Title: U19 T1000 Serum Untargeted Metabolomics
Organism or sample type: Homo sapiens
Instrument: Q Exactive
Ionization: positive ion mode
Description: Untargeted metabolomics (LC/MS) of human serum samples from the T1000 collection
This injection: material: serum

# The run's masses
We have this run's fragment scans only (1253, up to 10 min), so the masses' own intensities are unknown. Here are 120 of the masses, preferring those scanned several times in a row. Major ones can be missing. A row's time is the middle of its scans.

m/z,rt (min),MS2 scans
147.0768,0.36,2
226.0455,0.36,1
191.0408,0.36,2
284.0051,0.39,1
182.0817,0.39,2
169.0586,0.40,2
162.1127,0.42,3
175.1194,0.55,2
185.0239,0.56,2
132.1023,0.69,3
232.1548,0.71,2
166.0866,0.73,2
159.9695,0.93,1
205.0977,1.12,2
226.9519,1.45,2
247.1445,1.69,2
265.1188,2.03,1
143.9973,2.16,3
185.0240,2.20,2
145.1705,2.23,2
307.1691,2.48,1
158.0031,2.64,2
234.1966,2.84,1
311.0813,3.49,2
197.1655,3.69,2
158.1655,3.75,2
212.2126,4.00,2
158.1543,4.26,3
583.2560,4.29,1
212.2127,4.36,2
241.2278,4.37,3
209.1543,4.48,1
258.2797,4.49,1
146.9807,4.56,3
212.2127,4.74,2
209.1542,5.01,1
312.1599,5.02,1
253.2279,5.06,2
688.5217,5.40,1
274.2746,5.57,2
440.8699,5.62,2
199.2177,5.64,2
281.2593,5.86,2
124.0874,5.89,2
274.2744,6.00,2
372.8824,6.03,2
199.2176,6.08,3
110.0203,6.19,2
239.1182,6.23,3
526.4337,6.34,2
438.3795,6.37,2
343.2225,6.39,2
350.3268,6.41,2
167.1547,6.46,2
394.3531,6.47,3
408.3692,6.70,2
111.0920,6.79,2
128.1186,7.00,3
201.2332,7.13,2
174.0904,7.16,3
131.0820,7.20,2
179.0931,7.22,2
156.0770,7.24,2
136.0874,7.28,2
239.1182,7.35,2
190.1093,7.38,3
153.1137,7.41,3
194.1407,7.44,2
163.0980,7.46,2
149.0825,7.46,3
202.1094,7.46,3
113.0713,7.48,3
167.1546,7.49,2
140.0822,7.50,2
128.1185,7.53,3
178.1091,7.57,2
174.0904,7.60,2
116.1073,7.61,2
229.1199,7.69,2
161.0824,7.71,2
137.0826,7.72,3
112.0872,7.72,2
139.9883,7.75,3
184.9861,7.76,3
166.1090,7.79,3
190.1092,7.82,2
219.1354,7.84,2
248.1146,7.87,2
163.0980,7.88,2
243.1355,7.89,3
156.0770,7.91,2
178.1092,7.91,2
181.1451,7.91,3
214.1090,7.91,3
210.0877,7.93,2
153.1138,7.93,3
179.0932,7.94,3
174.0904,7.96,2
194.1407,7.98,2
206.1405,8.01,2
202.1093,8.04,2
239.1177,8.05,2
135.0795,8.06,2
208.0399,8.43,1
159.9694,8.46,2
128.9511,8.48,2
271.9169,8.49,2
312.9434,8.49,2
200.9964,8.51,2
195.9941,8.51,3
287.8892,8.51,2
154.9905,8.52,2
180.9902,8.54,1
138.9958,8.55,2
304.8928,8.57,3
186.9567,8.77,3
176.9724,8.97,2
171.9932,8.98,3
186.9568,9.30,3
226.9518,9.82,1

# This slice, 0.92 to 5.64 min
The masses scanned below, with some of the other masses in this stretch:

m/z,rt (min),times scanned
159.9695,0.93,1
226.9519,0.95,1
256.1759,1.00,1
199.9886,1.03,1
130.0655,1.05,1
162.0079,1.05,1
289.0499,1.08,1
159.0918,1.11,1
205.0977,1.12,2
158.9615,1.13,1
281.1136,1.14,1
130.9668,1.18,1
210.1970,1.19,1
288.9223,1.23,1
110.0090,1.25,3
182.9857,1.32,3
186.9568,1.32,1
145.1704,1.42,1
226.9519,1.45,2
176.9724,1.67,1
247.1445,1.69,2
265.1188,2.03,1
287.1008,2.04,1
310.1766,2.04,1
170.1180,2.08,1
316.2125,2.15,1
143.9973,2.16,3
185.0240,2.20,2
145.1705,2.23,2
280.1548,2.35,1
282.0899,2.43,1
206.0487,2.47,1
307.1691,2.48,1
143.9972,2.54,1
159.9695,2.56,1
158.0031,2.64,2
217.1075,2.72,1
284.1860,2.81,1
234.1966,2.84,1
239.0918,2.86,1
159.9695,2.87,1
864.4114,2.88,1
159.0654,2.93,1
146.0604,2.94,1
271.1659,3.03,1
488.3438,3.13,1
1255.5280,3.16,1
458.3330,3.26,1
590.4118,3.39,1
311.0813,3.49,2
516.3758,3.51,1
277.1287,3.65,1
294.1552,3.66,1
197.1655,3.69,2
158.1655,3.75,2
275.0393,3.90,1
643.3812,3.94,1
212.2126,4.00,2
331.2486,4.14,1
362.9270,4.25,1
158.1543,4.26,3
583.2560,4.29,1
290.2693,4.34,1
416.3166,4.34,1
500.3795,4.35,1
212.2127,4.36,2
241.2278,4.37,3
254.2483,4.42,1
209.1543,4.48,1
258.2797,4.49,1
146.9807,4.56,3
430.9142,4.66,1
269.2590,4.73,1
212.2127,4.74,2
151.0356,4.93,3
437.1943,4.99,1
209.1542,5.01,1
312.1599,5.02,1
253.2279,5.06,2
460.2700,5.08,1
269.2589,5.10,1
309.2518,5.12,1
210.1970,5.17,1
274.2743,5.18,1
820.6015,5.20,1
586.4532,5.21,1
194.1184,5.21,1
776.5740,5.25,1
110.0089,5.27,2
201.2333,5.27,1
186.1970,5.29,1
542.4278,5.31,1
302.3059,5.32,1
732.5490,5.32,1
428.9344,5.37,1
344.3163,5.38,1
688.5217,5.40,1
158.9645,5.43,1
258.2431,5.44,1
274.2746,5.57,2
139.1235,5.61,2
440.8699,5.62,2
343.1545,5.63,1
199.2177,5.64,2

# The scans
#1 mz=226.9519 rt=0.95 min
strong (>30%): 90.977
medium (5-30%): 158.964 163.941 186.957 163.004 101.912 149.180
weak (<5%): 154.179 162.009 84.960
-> Reads as salt cluster ion.

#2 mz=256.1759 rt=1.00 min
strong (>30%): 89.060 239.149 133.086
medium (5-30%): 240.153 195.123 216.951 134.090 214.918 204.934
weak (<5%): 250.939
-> [M+NH4]+ of C10H22O6; best candidate, uncertain: pentaethylene glycol, OCCOCCOCCOCCOCCO. This ion alone may not settle the call.
Annotated peaks:
  239.149 C10H23O6+ (NH3 lost)
  195.123 C8H19O5+ (C2H7NO lost)
  133.086 C6H13O3+
  89.060 C4H9O2+

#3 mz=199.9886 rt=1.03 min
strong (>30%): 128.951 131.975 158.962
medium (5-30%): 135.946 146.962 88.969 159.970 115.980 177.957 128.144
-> Reads as inorganic or metal-containing ion.

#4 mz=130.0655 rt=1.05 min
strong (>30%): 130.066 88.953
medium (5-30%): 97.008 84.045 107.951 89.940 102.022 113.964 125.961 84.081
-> Ion formula probably C9H8N+. May be an in-source fragment. Some main peaks are unassigned, so the spectrum may be mixed.

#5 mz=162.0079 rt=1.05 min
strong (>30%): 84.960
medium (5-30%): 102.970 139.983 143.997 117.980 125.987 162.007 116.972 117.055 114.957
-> Reads as inorganic or metal-containing ion.

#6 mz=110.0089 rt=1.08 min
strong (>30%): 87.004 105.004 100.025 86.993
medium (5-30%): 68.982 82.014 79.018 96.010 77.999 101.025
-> Reads as magnesium adduct ion (MgC3H4NO2+).

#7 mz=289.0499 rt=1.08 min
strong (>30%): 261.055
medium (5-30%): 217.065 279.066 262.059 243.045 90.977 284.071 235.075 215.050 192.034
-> Ion formula probably C18H9O4+.
Annotated peaks:
  261.055 C17H9O3+ (CO lost)
  217.065 C16H9O+ (C2O3 lost)

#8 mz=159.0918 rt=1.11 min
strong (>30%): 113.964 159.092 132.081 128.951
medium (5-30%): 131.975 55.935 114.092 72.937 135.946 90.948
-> Ion formula probably C10H11N2+. Some main peaks are unassigned, so the spectrum may be mixed.

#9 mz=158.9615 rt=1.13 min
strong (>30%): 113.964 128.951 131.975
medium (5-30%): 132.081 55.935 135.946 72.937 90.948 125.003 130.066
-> Reads as salt cluster ion.

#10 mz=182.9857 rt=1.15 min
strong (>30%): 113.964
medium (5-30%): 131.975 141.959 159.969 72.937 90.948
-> Reads as inorganic or metal-containing ion.

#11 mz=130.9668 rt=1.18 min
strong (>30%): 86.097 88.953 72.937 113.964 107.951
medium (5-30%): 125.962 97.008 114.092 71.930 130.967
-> Reads as iron adduct ion (FeC2H5NO2+).

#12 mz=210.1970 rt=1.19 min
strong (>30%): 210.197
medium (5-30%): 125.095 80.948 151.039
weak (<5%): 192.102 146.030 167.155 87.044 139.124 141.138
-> Ion formula probably C12H24N3+. The call may need more than this one scan.

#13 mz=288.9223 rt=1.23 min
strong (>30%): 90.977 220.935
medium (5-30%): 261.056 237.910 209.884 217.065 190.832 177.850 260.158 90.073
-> Reads as inorganic or metal-containing ion.

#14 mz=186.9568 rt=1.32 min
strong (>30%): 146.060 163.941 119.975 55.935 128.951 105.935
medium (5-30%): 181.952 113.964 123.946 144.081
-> Reads as inorganic or metal-containing ion.

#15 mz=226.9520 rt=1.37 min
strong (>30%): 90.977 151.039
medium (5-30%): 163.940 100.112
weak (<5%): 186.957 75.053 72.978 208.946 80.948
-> Reads as salt cluster ion.

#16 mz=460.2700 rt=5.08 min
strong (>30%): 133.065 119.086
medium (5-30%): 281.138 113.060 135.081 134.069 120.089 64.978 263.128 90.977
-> Likely formula C26H34O6 ([M+NH4]+, ion C26H38NO6+).
Annotated peaks:
  281.138 C15H21O5+
  263.128 C15H19O4+
  135.081 C9H11O+
  133.065 C9H9O+
  119.086 C9H11+
  113.060 C6H9O2+

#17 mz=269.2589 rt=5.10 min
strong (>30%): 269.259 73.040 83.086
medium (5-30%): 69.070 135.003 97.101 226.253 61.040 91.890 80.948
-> Likely formula C16H32N2O ([M+H]+, ion C16H33N2O+).
Annotated peaks:
  269.259 precursor
  226.253 C15H32N+ (HNCO lost)
  97.101 C7H13+
  83.086 C6H11+
  73.040 C2H5N2O+
  69.070 C5H9+

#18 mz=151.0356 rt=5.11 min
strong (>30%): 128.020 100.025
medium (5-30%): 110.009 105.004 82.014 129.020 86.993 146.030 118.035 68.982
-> Reads as magnesium adduct ion (MgC5H7N2O2+).

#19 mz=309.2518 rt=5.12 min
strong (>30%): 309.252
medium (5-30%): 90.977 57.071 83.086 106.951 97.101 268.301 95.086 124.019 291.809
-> Ion formula probably C16H34N2NaO2+. This ion alone may not settle the call.

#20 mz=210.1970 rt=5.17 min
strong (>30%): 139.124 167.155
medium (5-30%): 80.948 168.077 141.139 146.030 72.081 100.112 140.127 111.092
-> Ion formula probably C12H24N3+.
Annotated peaks:
  167.155 C10H19N2+ (C2H5N lost)
  141.139 C8H17N2+ (C4H7N lost)
  139.124 C8H15N2+ (C4H9N lost)
  111.092 C6H11N2+ (C6H13N lost)
  100.112 C6H14N+
  72.081 C4H10N+

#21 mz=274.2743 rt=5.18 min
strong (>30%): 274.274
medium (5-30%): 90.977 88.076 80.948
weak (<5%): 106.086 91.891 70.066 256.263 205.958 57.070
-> The ion is C16H36NO2+.

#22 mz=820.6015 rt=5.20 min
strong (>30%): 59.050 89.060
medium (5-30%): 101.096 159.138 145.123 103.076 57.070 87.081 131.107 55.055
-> Ion formula probably C40H86NO15+.
Annotated peaks:
  159.138 C9H19O2+
  145.123 C8H17O2+
  131.107 C7H15O2+
  103.076 C5H11O2+
  101.096 C6H13O+
  89.060 C4H9O2+
  87.081 C5H11O+
  59.050 C3H7O+
  57.070 C4H9+
  55.055 C4H7+

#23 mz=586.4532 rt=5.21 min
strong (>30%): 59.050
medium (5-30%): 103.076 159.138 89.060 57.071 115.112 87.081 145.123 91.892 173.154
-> Likely formula C29H60O10 ([M+NH4]+, ion C29H64NO10+).
Annotated peaks:
  173.154 C10H21O2+
  159.138 C9H19O2+
  145.123 C8H17O2+
  115.112 C7H15O+
  103.076 C5H11O2+
  89.060 C4H9O2+
  87.081 C5H11O+
  59.050 C3H7O+
  57.071 C4H9+

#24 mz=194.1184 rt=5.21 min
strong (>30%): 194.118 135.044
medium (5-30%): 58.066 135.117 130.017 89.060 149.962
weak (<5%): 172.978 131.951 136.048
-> Ion formula probably C11H16NO2+.
Candidates, with the chance of each:
  (3-carboxyphenyl)methyl-trimethylazanium, C[N+](C)(C)Cc1cccc(C(=O)O)c1 as [M]+ 0.34
  (4-carboxyphenyl)methyl-trimethylazanium, C[N+](C)(C)Cc1ccc(C(=O)O)cc1 as [M]+ 0.12
  1,3-Benzodioxolylbutanamine, CCC(N)Cc1ccc2c(c1)OCO2 as [M+H]+ 0.05
  none of these 0.49
Annotated peaks:
  194.118 precursor
  135.117 C10H15+ (CHNO2 lost)
  135.044 C8H7O2+ (C3H9N lost)
  58.066 C3H8N+

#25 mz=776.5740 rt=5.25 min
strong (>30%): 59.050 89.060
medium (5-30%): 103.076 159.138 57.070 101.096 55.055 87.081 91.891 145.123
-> Likely formula C38H78O14 ([M+NH4]+, ion C38H82NO14+).
Annotated peaks:
  159.138 C9H19O2+
  145.123 C8H17O2+
  103.076 C5H11O2+
  101.096 C6H13O+
  89.060 C4H9O2+
  87.081 C5H11O+
  59.050 C3H7O+
  57.070 C4H9+
  55.055 C4H7+

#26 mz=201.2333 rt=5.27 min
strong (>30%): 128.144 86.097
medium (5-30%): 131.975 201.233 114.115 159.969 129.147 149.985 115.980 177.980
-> Ion formula probably C12H29N2+.
Candidates for C12H28N2 [M+H]+, with the chance of each:
  N,N,N',N'-tetraethylbutane-1,4-diamine, CCN(CC)CCCCN(CC)CC 0.10
  none of these 0.90
Annotated peaks:
  201.233 precursor
  128.144 C8H18N+ (C4H11N lost)
  86.097 C5H12N+

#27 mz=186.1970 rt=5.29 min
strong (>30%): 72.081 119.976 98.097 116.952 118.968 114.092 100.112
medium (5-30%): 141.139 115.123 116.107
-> Likely formula C10H23N3 ([M+H]+, ion C10H24N3+).
Annotated peaks:
  141.139 C8H17N2+ (C2H7N lost)
  115.123 C6H15N2+ (C4H9N lost)
  100.112 C6H14N+ (C4H10N2 lost)
  98.097 C6H12N+ (C4H12N2 lost)
  72.081 C4H10N+

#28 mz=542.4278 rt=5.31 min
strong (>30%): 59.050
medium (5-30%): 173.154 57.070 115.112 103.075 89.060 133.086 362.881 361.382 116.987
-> Ion formula probably C27H60NO9+. The call may need more than this one scan.
Candidates for C27H56O9 [M+NH4]+, with the chance of each:
  CCCOC(C)COC(C)COC(C)COC(C)COC(C)COC(C)COC(C)COC(C)CO 0.11
  CC(O)COC(C)COC(C)COC(C)COC(C)COC(C)COC(C)COC(C)COC(C)C (in silico) 0.08
  none of these 0.81
Annotated peaks:
  173.154 C10H21O2+
  133.086 C6H13O3+
  115.112 C7H15O+
  103.075 C5H11O2+
  89.060 C4H9O2+
  59.050 C3H7O+
  57.070 C4H9+

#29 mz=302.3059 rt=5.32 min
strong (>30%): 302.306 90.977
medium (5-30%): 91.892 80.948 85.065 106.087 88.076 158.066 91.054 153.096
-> Ion formula probably C18H40NO2+.

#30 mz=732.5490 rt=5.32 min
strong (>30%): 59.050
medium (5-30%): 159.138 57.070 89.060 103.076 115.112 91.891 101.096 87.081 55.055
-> Likely formula C36H74O13 ([M+NH4]+, ion C36H78NO13+).
Annotated peaks:
  159.138 C9H19O2+
  115.112 C7H15O+
  103.076 C5H11O2+
  101.096 C6H13O+
  89.060 C4H9O2+
  87.081 C5H11O+
  59.050 C3H7O+
  57.070 C4H9+
  55.055 C4H7+

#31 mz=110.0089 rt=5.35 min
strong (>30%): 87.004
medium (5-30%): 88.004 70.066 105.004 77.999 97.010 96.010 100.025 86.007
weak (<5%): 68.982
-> Reads as magnesium adduct ion (MgC3H4NO2+).

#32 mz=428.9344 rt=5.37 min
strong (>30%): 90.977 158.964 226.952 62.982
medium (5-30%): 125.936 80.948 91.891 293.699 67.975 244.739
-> Reads as inorganic or metal-containing ion.

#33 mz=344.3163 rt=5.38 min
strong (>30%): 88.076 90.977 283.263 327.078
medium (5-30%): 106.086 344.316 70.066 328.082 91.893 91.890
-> [M+H]+ of C20H41NO3; a weak lead is N,N-bis(2-hydroxyethyl)hexadecanamide, CCCCCCCCCCCCCCCC(=O)N(CCO)CCO or something close to it. This scan alone may not settle the call.
Annotated peaks:
  344.316 precursor
  283.263 C18H35O2+ (C2H7NO lost)
  106.086 C4H12NO2+
  88.076 C4H10NO+
  70.066 C4H8N+

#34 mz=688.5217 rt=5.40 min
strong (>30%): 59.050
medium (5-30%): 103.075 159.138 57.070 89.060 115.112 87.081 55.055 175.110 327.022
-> Likely formula C34H70O12 ([M+NH4]+, ion C34H74NO12+). Class: Organooxygen compounds.
Annotated peaks:
  159.138 C9H19O2+
  115.112 C7H15O+
  103.075 C5H11O2+
  89.060 C4H9O2+
  87.081 C5H11O+
  59.050 C3H7O+
  57.070 C4H9+
  55.055 C4H7+

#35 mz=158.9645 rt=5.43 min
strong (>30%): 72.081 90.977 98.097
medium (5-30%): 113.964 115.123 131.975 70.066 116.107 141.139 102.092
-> Reads as salt cluster ion. This scan alone may not settle the call.

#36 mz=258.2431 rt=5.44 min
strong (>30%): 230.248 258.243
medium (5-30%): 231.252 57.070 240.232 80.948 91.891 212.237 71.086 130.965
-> Likely formula C15H31NO2 ([M+H]+, ion C15H32NO2+).
Candidates for C15H31NO2 [M+H]+, with the chance of each:
  CCCCCCCCCCCCN(C=O)CCO (in silico) 0.20
  none of these 0.80
Annotated peaks:
  258.243 precursor
  240.232 C15H30NO+ (H2O lost)
  230.248 C14H32NO+ (CO lost)
  212.237 C14H30N+ (CH2O2 lost)
  71.086 C5H11+
  57.070 C4H9+

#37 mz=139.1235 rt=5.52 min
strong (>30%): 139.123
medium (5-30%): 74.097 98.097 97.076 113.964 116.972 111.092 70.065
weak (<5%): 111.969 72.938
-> Ion formula probably C8H15N2+. This scan alone may not settle the call.
Annotated peaks:
  139.123 precursor
  111.092 C6H11N2+ (C2H4 lost)
  98.097 C6H12N+ (C2H3N lost)
  97.076 C5H9N2+ (C3H6 lost)
  74.097 C4H12N+ (C4H3N lost)
  70.065 C4H8N+ (C4H7N lost)

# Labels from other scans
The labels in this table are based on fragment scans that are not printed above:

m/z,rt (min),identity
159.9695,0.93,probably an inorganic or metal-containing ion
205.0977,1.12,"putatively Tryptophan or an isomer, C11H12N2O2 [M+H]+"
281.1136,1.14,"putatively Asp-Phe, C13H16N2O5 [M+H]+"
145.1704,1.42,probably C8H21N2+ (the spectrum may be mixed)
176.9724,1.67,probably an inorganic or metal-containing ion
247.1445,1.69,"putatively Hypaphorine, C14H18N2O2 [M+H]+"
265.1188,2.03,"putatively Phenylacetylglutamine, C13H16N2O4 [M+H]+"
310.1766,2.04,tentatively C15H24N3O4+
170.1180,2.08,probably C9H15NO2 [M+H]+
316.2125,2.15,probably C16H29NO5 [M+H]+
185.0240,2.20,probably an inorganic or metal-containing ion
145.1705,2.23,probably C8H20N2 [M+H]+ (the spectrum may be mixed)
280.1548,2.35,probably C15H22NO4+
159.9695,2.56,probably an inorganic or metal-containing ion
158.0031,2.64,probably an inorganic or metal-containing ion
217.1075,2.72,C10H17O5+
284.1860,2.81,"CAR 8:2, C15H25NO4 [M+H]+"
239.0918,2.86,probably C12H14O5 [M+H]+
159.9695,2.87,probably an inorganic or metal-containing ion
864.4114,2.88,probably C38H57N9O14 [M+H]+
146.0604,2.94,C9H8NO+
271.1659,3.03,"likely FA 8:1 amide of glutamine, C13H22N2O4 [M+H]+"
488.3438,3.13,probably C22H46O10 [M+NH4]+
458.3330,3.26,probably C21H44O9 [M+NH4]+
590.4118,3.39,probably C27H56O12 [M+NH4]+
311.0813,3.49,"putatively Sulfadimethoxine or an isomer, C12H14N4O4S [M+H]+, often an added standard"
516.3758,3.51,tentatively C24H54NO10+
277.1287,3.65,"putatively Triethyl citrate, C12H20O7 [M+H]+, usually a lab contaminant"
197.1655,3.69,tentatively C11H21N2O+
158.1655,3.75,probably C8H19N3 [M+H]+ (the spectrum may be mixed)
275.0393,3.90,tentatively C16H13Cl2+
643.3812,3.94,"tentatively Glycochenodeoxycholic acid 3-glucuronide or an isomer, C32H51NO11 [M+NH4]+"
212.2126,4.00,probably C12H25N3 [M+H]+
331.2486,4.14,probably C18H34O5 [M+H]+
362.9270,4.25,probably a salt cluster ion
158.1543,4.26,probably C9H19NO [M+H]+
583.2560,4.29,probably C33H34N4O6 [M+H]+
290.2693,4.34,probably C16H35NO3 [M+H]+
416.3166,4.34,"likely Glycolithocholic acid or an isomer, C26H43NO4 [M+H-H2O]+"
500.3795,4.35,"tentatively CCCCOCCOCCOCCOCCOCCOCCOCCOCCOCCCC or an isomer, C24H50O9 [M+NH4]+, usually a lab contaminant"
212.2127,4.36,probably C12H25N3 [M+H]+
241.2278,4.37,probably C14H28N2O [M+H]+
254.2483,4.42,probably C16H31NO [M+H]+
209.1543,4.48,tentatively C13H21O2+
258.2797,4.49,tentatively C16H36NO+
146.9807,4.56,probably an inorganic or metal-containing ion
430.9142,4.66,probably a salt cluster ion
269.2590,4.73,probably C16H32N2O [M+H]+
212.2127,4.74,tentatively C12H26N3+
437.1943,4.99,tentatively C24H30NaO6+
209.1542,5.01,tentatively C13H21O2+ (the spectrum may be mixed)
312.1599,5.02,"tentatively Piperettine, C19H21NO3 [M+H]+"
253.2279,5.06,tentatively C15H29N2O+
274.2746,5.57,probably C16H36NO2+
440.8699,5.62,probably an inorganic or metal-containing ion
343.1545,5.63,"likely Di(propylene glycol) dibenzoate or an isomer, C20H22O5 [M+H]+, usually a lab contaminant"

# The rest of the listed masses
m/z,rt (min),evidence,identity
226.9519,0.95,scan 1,probably a salt cluster ion
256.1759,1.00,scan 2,"tentatively pentaethylene glycol, C10H22O6 [M+NH4]+, usually a lab contaminant"
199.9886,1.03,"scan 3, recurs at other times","probably an inorganic or metal-containing ion (perhaps background, or a peak's tail)"
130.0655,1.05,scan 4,tentatively C9H8N+ (the spectrum may be mixed)
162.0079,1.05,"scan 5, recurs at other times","probably an inorganic or metal-containing ion (perhaps background, or a peak's tail)"
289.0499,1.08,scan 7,tentatively C18H9O4+
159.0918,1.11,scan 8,tentatively C10H11N2+ (the spectrum may be mixed)
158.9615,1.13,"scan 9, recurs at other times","probably a salt cluster ion (perhaps background, or a peak's tail)"
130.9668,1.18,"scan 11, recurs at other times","probably an iron adduct ion (perhaps background, or a peak's tail)"
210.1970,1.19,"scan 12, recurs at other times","tentatively C12H24N3+ (perhaps background, or a peak's tail)"
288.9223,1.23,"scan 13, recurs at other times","probably an inorganic or metal-containing ion (perhaps background, or a peak's tail)"
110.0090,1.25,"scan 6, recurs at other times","probably a magnesium adduct ion (perhaps background, or a peak's tail)"
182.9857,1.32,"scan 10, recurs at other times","probably an inorganic or metal-containing ion (perhaps background, or a peak's tail)"
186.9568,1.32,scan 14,probably an inorganic or metal-containing ion
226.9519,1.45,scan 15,probably a salt cluster ion
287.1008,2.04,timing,probably [M+Na]+ of the molecule that gives 265.1188 (putatively Phenylacetylglutamine)
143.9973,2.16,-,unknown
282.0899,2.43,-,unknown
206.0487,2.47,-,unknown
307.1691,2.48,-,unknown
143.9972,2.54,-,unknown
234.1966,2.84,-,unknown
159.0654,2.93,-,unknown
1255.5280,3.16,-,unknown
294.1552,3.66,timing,"probably [M+NH4]+ of the molecule that gives 277.1287 (putatively Triethyl citrate), usually a lab contaminant"
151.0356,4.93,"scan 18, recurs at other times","probably a magnesium adduct ion (perhaps background, or a peak's tail)"
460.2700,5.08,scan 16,probably C26H34O6 [M+NH4]+
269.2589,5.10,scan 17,probably C16H32N2O [M+H]+
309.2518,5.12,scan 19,tentatively C16H34N2NaO2+
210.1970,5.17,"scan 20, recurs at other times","tentatively C12H24N3+ (perhaps background, or a peak's tail)"
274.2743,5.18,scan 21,probably C16H36NO2+
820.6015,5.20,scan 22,tentatively C40H86NO15+
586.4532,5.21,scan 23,"probably C29H60O10 [M+NH4]+, in a PEG-type series, so probably a contaminant"
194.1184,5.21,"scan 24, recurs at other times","tentatively C11H16NO2+ (perhaps background, or a peak's tail)"
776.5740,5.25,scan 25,probably C38H78O14 [M+NH4]+
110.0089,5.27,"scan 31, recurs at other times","probably a magnesium adduct ion (perhaps background, or a peak's tail)"
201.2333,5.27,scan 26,tentatively C12H29N2+
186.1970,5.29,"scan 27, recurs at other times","probably C10H23N3 [M+H]+ (perhaps background, or a peak's tail)"
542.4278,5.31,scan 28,"tentatively C27H60NO9+, in a PEG-type series, so probably a contaminant"
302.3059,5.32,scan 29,tentatively C18H40NO2+
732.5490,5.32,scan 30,probably C36H74O13 [M+NH4]+
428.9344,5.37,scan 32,probably an inorganic or metal-containing ion
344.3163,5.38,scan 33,"tentatively N,N-bis(2-hydroxyethyl)hexadecanamide or an isomer, C20H41NO3 [M+H]+, usually a lab contaminant"
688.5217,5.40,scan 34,probably C34H70O12 [M+NH4]+
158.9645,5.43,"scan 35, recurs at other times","probably a salt cluster ion (perhaps background, or a peak's tail)"
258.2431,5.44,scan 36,probably C15H31NO2 [M+H]+
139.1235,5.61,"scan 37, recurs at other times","tentatively C8H15N2+ (perhaps background, or a peak's tail)"
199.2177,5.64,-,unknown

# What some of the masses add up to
- At 2.03 min, 2 masses probably come from one molecule, putatively Phenylacetylglutamine (C13H16N2O4): 265.1188 [M+H]+ and 287.1008 [M+Na]+.
- At 3.65 min, 2 masses probably come from one molecule, putatively Triethyl citrate (C12H20O7), usually a lab contaminant: 277.1287 [M+H]+ and 294.1552 [M+NH4]+.